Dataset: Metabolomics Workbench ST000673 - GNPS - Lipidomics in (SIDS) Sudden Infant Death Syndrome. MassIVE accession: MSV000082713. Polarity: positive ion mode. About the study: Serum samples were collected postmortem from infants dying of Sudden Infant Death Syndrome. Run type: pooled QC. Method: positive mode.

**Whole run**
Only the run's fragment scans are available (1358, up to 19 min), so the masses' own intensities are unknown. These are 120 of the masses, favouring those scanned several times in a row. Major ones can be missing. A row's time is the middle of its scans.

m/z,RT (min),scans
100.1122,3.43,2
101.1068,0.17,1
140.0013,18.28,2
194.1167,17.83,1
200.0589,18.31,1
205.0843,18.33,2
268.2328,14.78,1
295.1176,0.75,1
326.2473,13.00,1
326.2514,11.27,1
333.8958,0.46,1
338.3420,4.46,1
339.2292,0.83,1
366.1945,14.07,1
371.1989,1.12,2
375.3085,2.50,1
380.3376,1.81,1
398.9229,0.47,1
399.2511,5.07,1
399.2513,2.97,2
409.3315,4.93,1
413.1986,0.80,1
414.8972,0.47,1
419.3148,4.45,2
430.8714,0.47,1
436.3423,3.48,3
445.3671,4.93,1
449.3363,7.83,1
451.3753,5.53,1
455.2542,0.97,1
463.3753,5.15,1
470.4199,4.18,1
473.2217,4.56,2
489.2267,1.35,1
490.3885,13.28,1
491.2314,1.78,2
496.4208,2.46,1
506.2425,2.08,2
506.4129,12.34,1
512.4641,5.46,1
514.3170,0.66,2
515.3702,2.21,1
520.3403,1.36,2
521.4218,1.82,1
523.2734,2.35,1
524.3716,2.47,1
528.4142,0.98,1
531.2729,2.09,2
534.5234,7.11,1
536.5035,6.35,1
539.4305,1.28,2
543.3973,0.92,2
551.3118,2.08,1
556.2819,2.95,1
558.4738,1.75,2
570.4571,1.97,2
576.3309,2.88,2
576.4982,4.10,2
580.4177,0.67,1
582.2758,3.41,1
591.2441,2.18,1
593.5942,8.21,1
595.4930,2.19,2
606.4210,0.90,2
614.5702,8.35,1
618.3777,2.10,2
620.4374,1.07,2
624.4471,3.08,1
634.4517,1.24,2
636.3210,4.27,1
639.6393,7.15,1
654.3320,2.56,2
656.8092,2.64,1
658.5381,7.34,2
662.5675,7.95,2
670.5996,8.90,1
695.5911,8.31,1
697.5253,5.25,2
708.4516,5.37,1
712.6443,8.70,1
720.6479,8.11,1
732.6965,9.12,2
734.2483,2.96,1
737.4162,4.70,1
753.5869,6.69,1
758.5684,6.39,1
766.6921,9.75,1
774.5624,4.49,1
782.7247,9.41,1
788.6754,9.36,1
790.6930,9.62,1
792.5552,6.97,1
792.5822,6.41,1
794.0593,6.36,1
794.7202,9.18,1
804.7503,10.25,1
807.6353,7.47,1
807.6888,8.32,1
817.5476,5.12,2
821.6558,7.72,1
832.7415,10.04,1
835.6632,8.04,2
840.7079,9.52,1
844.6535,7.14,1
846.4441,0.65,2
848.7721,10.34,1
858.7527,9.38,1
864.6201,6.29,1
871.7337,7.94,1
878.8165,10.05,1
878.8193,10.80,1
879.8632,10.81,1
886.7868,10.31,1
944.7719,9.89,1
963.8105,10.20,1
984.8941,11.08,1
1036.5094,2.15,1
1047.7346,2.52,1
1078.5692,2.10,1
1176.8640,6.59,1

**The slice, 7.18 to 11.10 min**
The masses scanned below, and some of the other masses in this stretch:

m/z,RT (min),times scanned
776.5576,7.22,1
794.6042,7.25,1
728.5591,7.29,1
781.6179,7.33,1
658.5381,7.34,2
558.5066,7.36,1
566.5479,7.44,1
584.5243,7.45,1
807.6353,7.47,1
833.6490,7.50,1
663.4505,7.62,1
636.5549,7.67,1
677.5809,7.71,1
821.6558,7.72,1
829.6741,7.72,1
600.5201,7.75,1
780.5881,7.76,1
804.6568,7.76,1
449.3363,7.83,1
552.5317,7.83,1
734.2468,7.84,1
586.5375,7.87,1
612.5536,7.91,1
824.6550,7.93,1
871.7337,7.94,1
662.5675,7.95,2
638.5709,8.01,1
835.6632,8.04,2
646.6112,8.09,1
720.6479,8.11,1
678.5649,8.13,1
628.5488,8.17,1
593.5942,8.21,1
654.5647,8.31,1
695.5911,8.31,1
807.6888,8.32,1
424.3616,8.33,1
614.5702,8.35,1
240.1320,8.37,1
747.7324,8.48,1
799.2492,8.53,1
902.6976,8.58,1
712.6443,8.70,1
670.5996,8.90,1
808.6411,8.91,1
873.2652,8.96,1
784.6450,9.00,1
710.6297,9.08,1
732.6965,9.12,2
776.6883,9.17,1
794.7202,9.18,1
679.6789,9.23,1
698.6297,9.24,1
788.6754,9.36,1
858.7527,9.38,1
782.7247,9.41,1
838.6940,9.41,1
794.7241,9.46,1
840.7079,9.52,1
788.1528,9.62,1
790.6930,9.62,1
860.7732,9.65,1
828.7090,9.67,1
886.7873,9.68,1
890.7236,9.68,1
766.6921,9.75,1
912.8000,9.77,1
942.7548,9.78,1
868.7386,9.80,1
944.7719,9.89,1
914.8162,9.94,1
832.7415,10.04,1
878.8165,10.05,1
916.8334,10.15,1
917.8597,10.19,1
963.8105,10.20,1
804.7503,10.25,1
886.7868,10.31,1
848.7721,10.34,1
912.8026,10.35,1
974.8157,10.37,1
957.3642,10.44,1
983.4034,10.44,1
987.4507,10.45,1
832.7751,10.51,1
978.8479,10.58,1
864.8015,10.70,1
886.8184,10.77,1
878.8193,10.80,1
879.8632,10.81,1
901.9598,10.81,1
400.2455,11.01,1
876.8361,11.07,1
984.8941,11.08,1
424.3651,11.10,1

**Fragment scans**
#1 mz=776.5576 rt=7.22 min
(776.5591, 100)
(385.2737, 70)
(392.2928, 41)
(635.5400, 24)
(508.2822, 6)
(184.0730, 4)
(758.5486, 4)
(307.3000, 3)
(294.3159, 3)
Ion formula C45H79NO7P+; adduct and structure open. (p = 1.00). Likely class: Glycerophospholipids.
Peak formulas, by exact mass:
  184.0730 C5H15NO4P+
  307.3000 C21H39O+
  392.2928 C20H43NO4P+
  508.2822 C27H43NO6P+
  635.5400 C43H71O3+
  758.5486 C45H77NO6P+ loss of H2O
  776.5591 C45H79NO7P+ (precursor)

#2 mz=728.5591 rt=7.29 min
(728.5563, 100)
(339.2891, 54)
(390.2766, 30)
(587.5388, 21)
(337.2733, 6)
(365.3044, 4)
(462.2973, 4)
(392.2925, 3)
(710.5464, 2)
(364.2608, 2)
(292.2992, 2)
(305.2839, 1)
Likely formula C41H78NO7P ([M+H]+, ion C41H79NO7P+). (p = 0.98). Likely class: Glycerophospholipids.
Peak formulas, by exact mass:
  337.2733 C21H37O3+
  339.2891 C21H39O3+
  365.3044 C23H41O3+
  390.2766 C20H41NO4P+
  392.2925 C20H43NO4P+
  462.2973 C23H45NO6P+
  587.5388 C39H71O3+
  710.5464 C41H77NO6P+ loss of H2O
  728.5563 C41H79NO7P+ (precursor)

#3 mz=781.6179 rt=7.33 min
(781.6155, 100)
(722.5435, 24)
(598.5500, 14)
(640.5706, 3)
Likely formula C43H87N2O6P ([M+Na]+, ion C43H87N2NaO6P+). (p = 0.90). Likely class: Sphingolipids.
Peak formulas, by exact mass:
  640.5706 C42H74NO3+
  722.5435 C40H78NNaO6P+ loss of C3H9N
  781.6155 C43H87N2NaO6P+ (precursor)

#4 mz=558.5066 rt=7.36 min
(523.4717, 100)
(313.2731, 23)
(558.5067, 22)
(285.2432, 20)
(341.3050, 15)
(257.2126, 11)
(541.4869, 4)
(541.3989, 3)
diacylglycerol; DG 30:0; C33H64O5; [M+NH4]+. Only the total of carbons and double bonds is known.
Peak formulas, by exact mass:
  257.2126 C15H29O3+
  285.2432 C17H33O3+
  313.2731 C19H37O3+
  341.3050 C21H41O3+
  523.4717 C33H63O4+ loss of H2O + NH3
  558.5067 C33H68NO5+ (precursor)

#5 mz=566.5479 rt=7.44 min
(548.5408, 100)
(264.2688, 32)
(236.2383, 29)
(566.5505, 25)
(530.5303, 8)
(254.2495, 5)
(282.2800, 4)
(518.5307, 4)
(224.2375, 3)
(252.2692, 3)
Level 3: Cer 36:1;O2 | C36H71NO3 | [M+H]+. Sum composition; the individual chains are not resolved.
Peak formulas, by exact mass:
  236.2383 C16H30N+
  254.2495 C16H32NO+
  264.2688 C18H34N+
  530.5303 C36H68NO+ loss of 2 H2O
  548.5408 C36H70NO2+ loss of H2O
  566.5505 C36H72NO3+ (precursor)

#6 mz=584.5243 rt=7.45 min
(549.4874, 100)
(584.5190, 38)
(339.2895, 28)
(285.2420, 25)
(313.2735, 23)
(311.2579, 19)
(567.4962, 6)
Level 3: DG 32:1 | C35H66O5 | [M+NH4]+. Sum composition; the individual chains are not resolved.
Peak formulas, by exact mass:
  285.2420 C17H33O3+
  311.2579 C19H35O3+
  313.2735 C19H37O3+
  339.2895 C21H39O3+
  549.4874 C35H65O4+ loss of H2O + NH3
  567.4962 C35H67O5+ loss of NH3
  584.5190 C35H70NO5+ (precursor)

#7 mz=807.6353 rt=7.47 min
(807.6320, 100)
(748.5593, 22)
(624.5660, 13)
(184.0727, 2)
[M+Na]+ of SM 40:2;O2, C45H89N2O6P. (p = 0.99).
Peak formulas, by exact mass:
  748.5593 C42H80NNaO6P+ loss of C3H9N
  807.6320 C45H89N2NaO6P+ (precursor)

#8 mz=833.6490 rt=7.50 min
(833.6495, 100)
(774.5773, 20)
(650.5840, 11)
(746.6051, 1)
[M+Na]+ of SM 42:3;O2, C47H91N2O6P. (p = 1.00).
Peak formulas, by exact mass:
  774.5773 C44H82NNaO6P+ loss of C3H9N
  833.6495 C47H91N2NaO6P+ (precursor)

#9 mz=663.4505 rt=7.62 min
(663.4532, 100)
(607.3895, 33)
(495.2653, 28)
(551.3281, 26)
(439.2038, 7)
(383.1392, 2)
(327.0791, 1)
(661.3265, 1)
Neutral formula C42H63O4P ([M+H]+); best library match Tris(2,4-di-tert-butylphenyl)phosphate, SMILES CC(C)(C)c1ccc(OP(=O)(Oc2ccc(C(C)(C)C)cc2C(C)(C)C)Oc2ccc(C(C)(C)C)cc2C(C)(C)C)c(C(C)(C)C)c1. Class: Organic acids and derivatives / Organic phosphoric acids and derivatives.
Peak formulas, by exact mass:
  383.1392 C22H24O4P+
  439.2038 C26H32O4P+
  495.2653 C30H40O4P+
  551.3281 C34H48O4P+
  607.3895 C38H56O4P+ loss of C4H8
  663.4532 C42H64O4P+ (precursor)

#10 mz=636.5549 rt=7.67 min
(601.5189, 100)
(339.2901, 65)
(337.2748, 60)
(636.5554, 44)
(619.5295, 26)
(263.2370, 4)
The fragments point to diacylglycerol: DG 18:1_18:2, C39H70O5, [M+NH4]+. Chain lengths come from the fragments; sn-positions and double-bond positions are open.
Peak formulas, by exact mass:
  337.2748 C21H37O3+
  339.2901 C21H39O3+
  601.5189 C39H69O4+ loss of H2O + NH3
  619.5295 C39H71O5+ loss of NH3
  636.5554 C39H74NO5+ (precursor)

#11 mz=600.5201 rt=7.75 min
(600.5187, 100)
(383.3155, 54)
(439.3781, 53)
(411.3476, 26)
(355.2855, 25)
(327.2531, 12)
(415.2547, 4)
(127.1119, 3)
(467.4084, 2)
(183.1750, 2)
Lipid: TG 32:0 (C35H66O6, [M+NH4]+).
Peak formulas, by exact mass:
  127.1119 C8H15O+
  327.2531 C19H35O4+
  355.2855 C21H39O4+
  383.3155 C23H43O4+
  411.3476 C25H47O4+
  439.3781 C27H51O4+
  467.4084 C29H55O4+
  600.5187 C35H70NO6+ (precursor)

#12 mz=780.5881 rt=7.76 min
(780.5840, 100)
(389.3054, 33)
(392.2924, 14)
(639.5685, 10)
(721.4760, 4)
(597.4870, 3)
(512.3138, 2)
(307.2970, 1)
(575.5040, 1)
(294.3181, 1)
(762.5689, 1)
C45H82NO7P, [M+H]+: PE O-40:5 or an isomer (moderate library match). Class: ether phosphatidylethanolamine.
Peak formulas, by exact mass:
  389.3054 C25H41O3+
  392.2924 C20H43NO4P+
  780.5840 C45H83NO7P+ (precursor)

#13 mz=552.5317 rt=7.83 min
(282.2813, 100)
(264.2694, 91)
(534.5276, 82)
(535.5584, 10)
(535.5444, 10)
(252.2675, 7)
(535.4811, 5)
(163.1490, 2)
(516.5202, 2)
Cer 18:1;O2/17:0, C35H69NO3, [M+H]+; ceramide by its class-specific fragments.
Peak formulas, by exact mass:
  252.2675 C17H34N+
  264.2694 C18H34N+
  282.2813 C18H36NO+
  534.5276 C35H68NO2+ loss of H2O

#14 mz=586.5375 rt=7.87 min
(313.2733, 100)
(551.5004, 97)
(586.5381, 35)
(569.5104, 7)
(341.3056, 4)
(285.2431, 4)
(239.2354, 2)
The fragments point to diacylglycerol: DG 16:0_16:0, C35H68O5, [M+NH4]+.
Peak formulas, by exact mass:
  313.2733 C19H37O3+
  341.3056 C21H41O3+
  586.5381 C35H72NO5+ (precursor)

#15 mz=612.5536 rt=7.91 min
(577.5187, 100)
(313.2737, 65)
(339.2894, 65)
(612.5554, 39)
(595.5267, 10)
[M+NH4]+ of DG 16:0_18:1, C37H70O5 (rule-based lipid annotation).
Peak formulas, by exact mass:
  313.2737 C19H37O3+
  339.2894 C21H39O3+
  577.5187 C37H69O4+ loss of H2O + NH3
  612.5554 C37H74NO5+ (precursor)

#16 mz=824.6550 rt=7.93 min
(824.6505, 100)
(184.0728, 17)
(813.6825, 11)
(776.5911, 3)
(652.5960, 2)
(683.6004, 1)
Lipid: PC O-40:4 (C48H90NO7P, [M+H]+).
Peak formulas, by exact mass:
  184.0728 C5H15NO4P+
  683.6004 C45H79O4+
  824.6505 C48H91NO7P+ (precursor)

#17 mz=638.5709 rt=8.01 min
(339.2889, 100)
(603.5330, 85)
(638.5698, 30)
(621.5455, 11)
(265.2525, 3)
Level 3: DG 18:1_18:1 | C39H72O5 | [M+NH4]+.
Peak formulas, by exact mass:
  339.2889 C21H39O3+
  603.5330 C39H71O4+ loss of H2O + NH3
  621.5455 C39H73O5+ loss of NH3
  638.5698 C39H76NO5+ (precursor)

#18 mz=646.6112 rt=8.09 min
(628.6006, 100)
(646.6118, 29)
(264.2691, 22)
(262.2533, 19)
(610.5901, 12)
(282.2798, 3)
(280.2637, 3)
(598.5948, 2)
Likely formula C42H79NO3 ([M+H]+, ion C42H80NO3+). (p = 0.99). Likely class: Sphingolipids.
Peak formulas, by exact mass:
  262.2533 C18H32N+
  264.2691 C18H34N+
  610.5901 C42H76NO+ loss of 2 H2O
  628.6006 C42H78NO2+ loss of H2O
  646.6118 C42H80NO3+ (precursor)

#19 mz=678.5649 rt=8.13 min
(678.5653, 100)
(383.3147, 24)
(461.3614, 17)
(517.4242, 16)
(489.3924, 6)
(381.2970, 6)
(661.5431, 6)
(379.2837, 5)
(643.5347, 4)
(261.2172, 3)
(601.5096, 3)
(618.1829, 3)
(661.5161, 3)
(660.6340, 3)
Lipid: TG 38:3 (C41H72O6, [M+NH4]+).
Peak formulas, by exact mass:
  379.2837 C23H39O4+
  383.3147 C23H43O4+
  461.3614 C29H49O4+
  489.3924 C31H53O4+
  517.4242 C33H57O4+
  601.5096 C38H67NO4+•
  643.5347 C41H71O5+ loss of H2O + NH3
  661.5431 C41H73O6+ loss of NH3
  678.5653 C41H76NO6+ (precursor)

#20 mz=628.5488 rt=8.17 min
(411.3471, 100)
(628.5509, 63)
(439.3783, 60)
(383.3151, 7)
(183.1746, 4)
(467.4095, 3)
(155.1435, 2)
[M+NH4]+ of TG 34:0, C37H70O6 (rule-based lipid annotation).
Peak formulas, by exact mass:
  383.3151 C23H43O4+
  411.3471 C25H47O4+
  439.3783 C27H51O4+

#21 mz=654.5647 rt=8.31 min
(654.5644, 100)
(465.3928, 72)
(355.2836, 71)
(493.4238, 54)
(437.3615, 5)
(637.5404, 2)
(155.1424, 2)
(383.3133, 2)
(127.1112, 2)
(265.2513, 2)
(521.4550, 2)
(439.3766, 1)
Lipid: TG 36:1 (C39H72O6, [M+NH4]+). Only the total of carbons and double bonds is known.
Peak formulas, by exact mass:
  355.2836 C21H39O4+
  437.3615 C27H49O4+
  465.3928 C29H53O4+
  493.4238 C31H57O4+
  654.5644 C39H76NO6+ (precursor)

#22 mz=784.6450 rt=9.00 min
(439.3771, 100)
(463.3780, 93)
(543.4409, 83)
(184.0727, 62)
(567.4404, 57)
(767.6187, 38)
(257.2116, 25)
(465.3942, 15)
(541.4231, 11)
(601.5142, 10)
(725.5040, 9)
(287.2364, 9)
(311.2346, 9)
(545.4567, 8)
Level 3: TG 46:6 | C49H82O6 | [M+NH4]+. Sum composition; the individual chains are not resolved.
Peak formulas, by exact mass:
  257.2116 C15H29O3+
  287.2364 C20H31O+
  439.3771 C27H51O4+
  463.3780 C29H51O4+
  465.3942 C29H53O4+
  541.4231 C35H57O4+
  543.4409 C35H59O4+
  545.4567 C35H61O4+
  567.4404 C37H59O4+
  767.6187 C49H83O6+ loss of NH3

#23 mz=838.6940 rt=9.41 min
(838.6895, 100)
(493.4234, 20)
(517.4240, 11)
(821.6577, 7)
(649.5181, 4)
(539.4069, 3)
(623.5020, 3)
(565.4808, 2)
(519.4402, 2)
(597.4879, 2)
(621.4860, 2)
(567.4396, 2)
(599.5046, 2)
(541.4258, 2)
Ion formula C53H92NO6+; adduct and structure open. (p = 0.97). Likely class: Glycerolipids.
Peak formulas, by exact mass:
  493.4234 C31H57O4+
  517.4240 C33H57O4+
  519.4402 C33H59O4+
  541.4258 C35H57O4+
  565.4808 C35H65O5+
  567.4396 C37H59O4+
  597.4879 C39H65O4+
  599.5046 C39H67O4+
  621.4860 C41H65O4+
  623.5020 C41H67O4+
  649.5181 C43H69O4+
  838.6895 C53H92NO6+ (precursor)

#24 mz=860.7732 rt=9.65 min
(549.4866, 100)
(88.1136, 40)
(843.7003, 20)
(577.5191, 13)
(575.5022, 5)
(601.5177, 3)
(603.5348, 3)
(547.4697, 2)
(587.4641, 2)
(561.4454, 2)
Likely formula C54H98O6 ([M+NH4]+, ion C54H102NO6+). (p = 0.94). Likely class: Glycerolipids.
Peak formulas, by exact mass:
  549.4866 C35H65O4+
  575.5022 C37H67O4+
  577.5191 C37H69O4+

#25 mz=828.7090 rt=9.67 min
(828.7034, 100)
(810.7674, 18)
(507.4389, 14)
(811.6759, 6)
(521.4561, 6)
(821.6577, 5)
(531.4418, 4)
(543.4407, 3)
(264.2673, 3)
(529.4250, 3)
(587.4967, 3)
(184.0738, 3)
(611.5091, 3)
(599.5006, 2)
[M+NH4]+ of TG 49:5, C52H90O6 (rule-based lipid annotation).
Peak formulas, by exact mass:
  507.4389 C32H59O4+
  521.4561 C33H61O4+
  529.4250 C34H57O4+
  531.4418 C34H59O4+
  543.4407 C35H59O4+
  599.5006 C39H67O4+
  828.7034 C52H94NO6+ (precursor)

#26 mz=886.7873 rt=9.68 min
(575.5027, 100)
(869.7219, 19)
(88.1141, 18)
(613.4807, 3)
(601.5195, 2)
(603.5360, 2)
Ion formula C56H104NO6+; adduct and structure open. (p = 0.99). Likely class: Glycerolipids.
Peak formulas, by exact mass:
  575.5027 C37H67O4+

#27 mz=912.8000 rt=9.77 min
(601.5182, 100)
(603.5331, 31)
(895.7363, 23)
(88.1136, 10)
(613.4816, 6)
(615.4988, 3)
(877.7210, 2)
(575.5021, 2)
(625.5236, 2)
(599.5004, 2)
Ion formula C58H106NO6+; adduct and structure open. (p = 0.98). Likely class: Glycerolipids.
Peak formulas, by exact mass:
  601.5182 C39H69O4+
  603.5331 C39H71O4+
  613.4816 C39H65O5+

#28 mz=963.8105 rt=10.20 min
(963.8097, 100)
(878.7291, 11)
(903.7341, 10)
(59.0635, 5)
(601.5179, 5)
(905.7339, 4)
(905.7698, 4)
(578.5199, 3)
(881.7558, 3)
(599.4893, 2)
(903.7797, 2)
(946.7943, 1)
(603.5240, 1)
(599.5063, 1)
Ion formula C61H107N2O6+; adduct and structure open. Another ion of the same compound would help confirm this. (p = 0.95).
Peak formulas, by exact mass:
  578.5199 C39H66N2O+•
  599.4893 C38H65NO4+•
  599.5063 C39H67O4+
  878.7291 C56H96NO6+ loss of C5H11N
  903.7341 C58H97NO6+•
  903.7797 C60H103O5+ loss of CH4N2O
  905.7339 C57H97N2O6+ loss of C4H10
  905.7698 C58H101N2O5+ loss of C3H6O
  963.8097 C61H107N2O6+ (precursor)

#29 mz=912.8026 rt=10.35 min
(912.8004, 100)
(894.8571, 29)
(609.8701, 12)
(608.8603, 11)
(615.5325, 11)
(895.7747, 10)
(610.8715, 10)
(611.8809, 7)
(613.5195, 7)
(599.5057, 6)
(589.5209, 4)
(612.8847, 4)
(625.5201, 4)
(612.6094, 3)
Lipid: TG 55:5 (C58H102O6, [M+NH4]+). Sum composition; the individual chains are not resolved.
Peak formulas, by exact mass:
  589.5209 C38H69O4+
  599.5057 C39H67O4+
  612.6094 C42H78NO+
  613.5195 C40H69O4+
  615.5325 C40H71O4+
  625.5201 C41H69O4+
  895.7747 C58H103O6+ loss of NH3
  912.8004 C58H106NO6+ (precursor)

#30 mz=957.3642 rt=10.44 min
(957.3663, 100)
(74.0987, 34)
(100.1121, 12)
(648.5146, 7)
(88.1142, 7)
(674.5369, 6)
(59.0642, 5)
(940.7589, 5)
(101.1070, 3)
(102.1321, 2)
Small ions: 101.1070 C5H13N2+, 100.1121 C6H14N+. No confident formula. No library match.

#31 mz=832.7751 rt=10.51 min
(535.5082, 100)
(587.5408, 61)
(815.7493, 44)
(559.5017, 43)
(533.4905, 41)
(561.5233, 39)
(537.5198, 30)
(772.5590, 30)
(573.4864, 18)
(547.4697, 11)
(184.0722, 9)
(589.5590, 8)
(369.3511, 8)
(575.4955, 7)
Ion formula probably C53H102NO5+.
Peak formulas, by exact mass:
  369.3511 C27H45+
  533.4905 C35H65O3+
  535.5082 C35H67O3+
  547.4697 C35H63O4+
  561.5233 C37H69O3+
  587.5408 C39H71O3+
  589.5590 C39H73O3+
  815.7493 C53H99O5+ loss of NH3

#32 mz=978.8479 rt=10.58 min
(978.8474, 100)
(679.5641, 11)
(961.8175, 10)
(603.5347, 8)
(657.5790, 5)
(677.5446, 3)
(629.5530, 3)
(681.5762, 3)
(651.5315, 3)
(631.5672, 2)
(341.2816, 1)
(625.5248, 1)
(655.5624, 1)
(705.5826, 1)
triacylglycerol; TG 60:7; C63H108O6; [M+NH4]+.
Peak formulas, by exact mass:
  603.5347 C39H71O4+
  629.5530 C41H73O4+
  631.5672 C41H75O4+
  657.5790 C43H77O4+
  679.5641 C45H75O4+
  705.5826 C47H77O4+
  961.8175 C63H109O6+ loss of NH3
  978.8474 C63H112NO6+ (precursor)

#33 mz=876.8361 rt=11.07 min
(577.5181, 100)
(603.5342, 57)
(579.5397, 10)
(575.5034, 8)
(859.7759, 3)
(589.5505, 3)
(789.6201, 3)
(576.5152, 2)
Likely formula C56H106O5 ([M+NH4]+, ion C56H110NO5+). (p = 0.90). Likely class: Glycerolipids.
Peak formulas, by exact mass:
  577.5181 C37H69O4+

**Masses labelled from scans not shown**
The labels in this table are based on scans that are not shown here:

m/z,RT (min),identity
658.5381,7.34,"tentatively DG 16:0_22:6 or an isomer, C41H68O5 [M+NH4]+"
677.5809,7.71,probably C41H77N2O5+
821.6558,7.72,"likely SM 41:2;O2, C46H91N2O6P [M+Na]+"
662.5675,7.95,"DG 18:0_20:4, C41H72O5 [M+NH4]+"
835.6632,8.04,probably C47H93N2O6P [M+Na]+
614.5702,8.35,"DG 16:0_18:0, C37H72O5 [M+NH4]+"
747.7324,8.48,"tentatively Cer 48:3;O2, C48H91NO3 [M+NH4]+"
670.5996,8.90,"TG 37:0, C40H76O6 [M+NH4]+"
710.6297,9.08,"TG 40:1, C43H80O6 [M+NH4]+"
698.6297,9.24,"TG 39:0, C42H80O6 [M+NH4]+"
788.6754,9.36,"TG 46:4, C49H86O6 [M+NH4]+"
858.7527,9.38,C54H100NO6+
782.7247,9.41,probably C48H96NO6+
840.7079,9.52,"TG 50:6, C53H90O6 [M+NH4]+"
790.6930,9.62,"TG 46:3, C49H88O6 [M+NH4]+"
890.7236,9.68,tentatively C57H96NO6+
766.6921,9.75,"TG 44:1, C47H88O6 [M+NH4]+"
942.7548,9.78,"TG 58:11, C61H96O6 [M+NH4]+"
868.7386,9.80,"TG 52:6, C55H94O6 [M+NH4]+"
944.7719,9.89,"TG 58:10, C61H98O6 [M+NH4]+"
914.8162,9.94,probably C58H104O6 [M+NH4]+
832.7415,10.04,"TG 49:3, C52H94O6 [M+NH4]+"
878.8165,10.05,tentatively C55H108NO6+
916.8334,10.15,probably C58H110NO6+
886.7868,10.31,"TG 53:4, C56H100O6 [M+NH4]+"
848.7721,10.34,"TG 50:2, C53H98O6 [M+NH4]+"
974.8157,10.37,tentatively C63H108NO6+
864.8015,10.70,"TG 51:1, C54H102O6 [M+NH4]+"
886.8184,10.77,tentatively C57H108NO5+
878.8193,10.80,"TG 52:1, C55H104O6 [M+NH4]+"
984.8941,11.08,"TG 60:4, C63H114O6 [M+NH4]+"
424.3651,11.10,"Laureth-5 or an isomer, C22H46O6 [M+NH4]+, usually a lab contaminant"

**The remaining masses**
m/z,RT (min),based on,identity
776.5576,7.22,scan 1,C45H79NO7P+
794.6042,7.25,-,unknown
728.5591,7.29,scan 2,probably C41H78NO7P [M+H]+
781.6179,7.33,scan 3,probably C43H87N2O6P [M+Na]+
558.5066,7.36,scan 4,"DG 30:0, C33H64O5 [M+NH4]+"
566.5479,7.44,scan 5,"Cer 36:1;O2, C36H71NO3 [M+H]+"
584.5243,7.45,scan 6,"DG 32:1, C35H66O5 [M+NH4]+"
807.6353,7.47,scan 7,"SM 40:2;O2, C45H89N2O6P [M+Na]+"
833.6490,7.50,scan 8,"SM 42:3;O2, C47H91N2O6P [M+Na]+"
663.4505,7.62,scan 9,"putatively Tris(2,4-di-tert-butylphenyl)phosphate, C42H63O4P [M+H]+, usually a lab contaminant"
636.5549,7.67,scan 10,"DG 18:1_18:2, C39H70O5 [M+NH4]+"
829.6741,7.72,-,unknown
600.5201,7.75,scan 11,"TG 32:0, C35H66O6 [M+NH4]+"
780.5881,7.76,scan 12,"tentatively PE O-40:5 or an isomer, C45H82NO7P [M+H]+"
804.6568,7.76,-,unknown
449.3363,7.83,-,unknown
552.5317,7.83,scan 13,"Cer 18:1;O2/17:0, C35H69NO3 [M+H]+"
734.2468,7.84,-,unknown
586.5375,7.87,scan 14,"DG 16:0_16:0, C35H68O5 [M+NH4]+"
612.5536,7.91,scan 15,"DG 16:0_18:1, C37H70O5 [M+NH4]+"
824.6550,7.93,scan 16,"PC O-40:4, C48H90NO7P [M+H]+"
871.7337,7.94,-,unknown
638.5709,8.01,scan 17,"DG 18:1_18:1, C39H72O5 [M+NH4]+"
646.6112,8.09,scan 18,probably C42H79NO3 [M+H]+
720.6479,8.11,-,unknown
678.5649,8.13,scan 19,"TG 38:3, C41H72O6 [M+NH4]+"
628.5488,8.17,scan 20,"TG 34:0, C37H70O6 [M+NH4]+"
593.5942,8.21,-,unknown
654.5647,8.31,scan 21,"TG 36:1, C39H72O6 [M+NH4]+"
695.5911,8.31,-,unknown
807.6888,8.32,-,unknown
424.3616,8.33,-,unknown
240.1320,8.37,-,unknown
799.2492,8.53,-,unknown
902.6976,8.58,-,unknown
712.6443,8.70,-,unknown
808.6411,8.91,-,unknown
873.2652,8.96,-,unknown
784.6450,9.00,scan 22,"TG 46:6, C49H82O6 [M+NH4]+"
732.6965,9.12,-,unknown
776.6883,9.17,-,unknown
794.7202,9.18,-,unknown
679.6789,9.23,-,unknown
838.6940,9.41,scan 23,C53H92NO6+
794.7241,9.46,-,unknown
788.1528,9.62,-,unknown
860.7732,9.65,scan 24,probably C54H98O6 [M+NH4]+
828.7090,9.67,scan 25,"TG 49:5, C52H90O6 [M+NH4]+"
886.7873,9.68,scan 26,C56H104NO6+
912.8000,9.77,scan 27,C58H106NO6+
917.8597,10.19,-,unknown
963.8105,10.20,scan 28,probably C61H107N2O6+
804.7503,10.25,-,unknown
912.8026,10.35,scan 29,"TG 55:5, C58H102O6 [M+NH4]+"
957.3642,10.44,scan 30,unknown
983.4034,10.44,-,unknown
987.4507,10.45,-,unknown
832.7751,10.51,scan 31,tentatively C53H102NO5+
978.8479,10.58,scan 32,"TG 60:7, C63H108O6 [M+NH4]+"
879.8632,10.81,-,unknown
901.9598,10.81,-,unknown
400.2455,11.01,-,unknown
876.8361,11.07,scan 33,probably C56H106O5 [M+NH4]+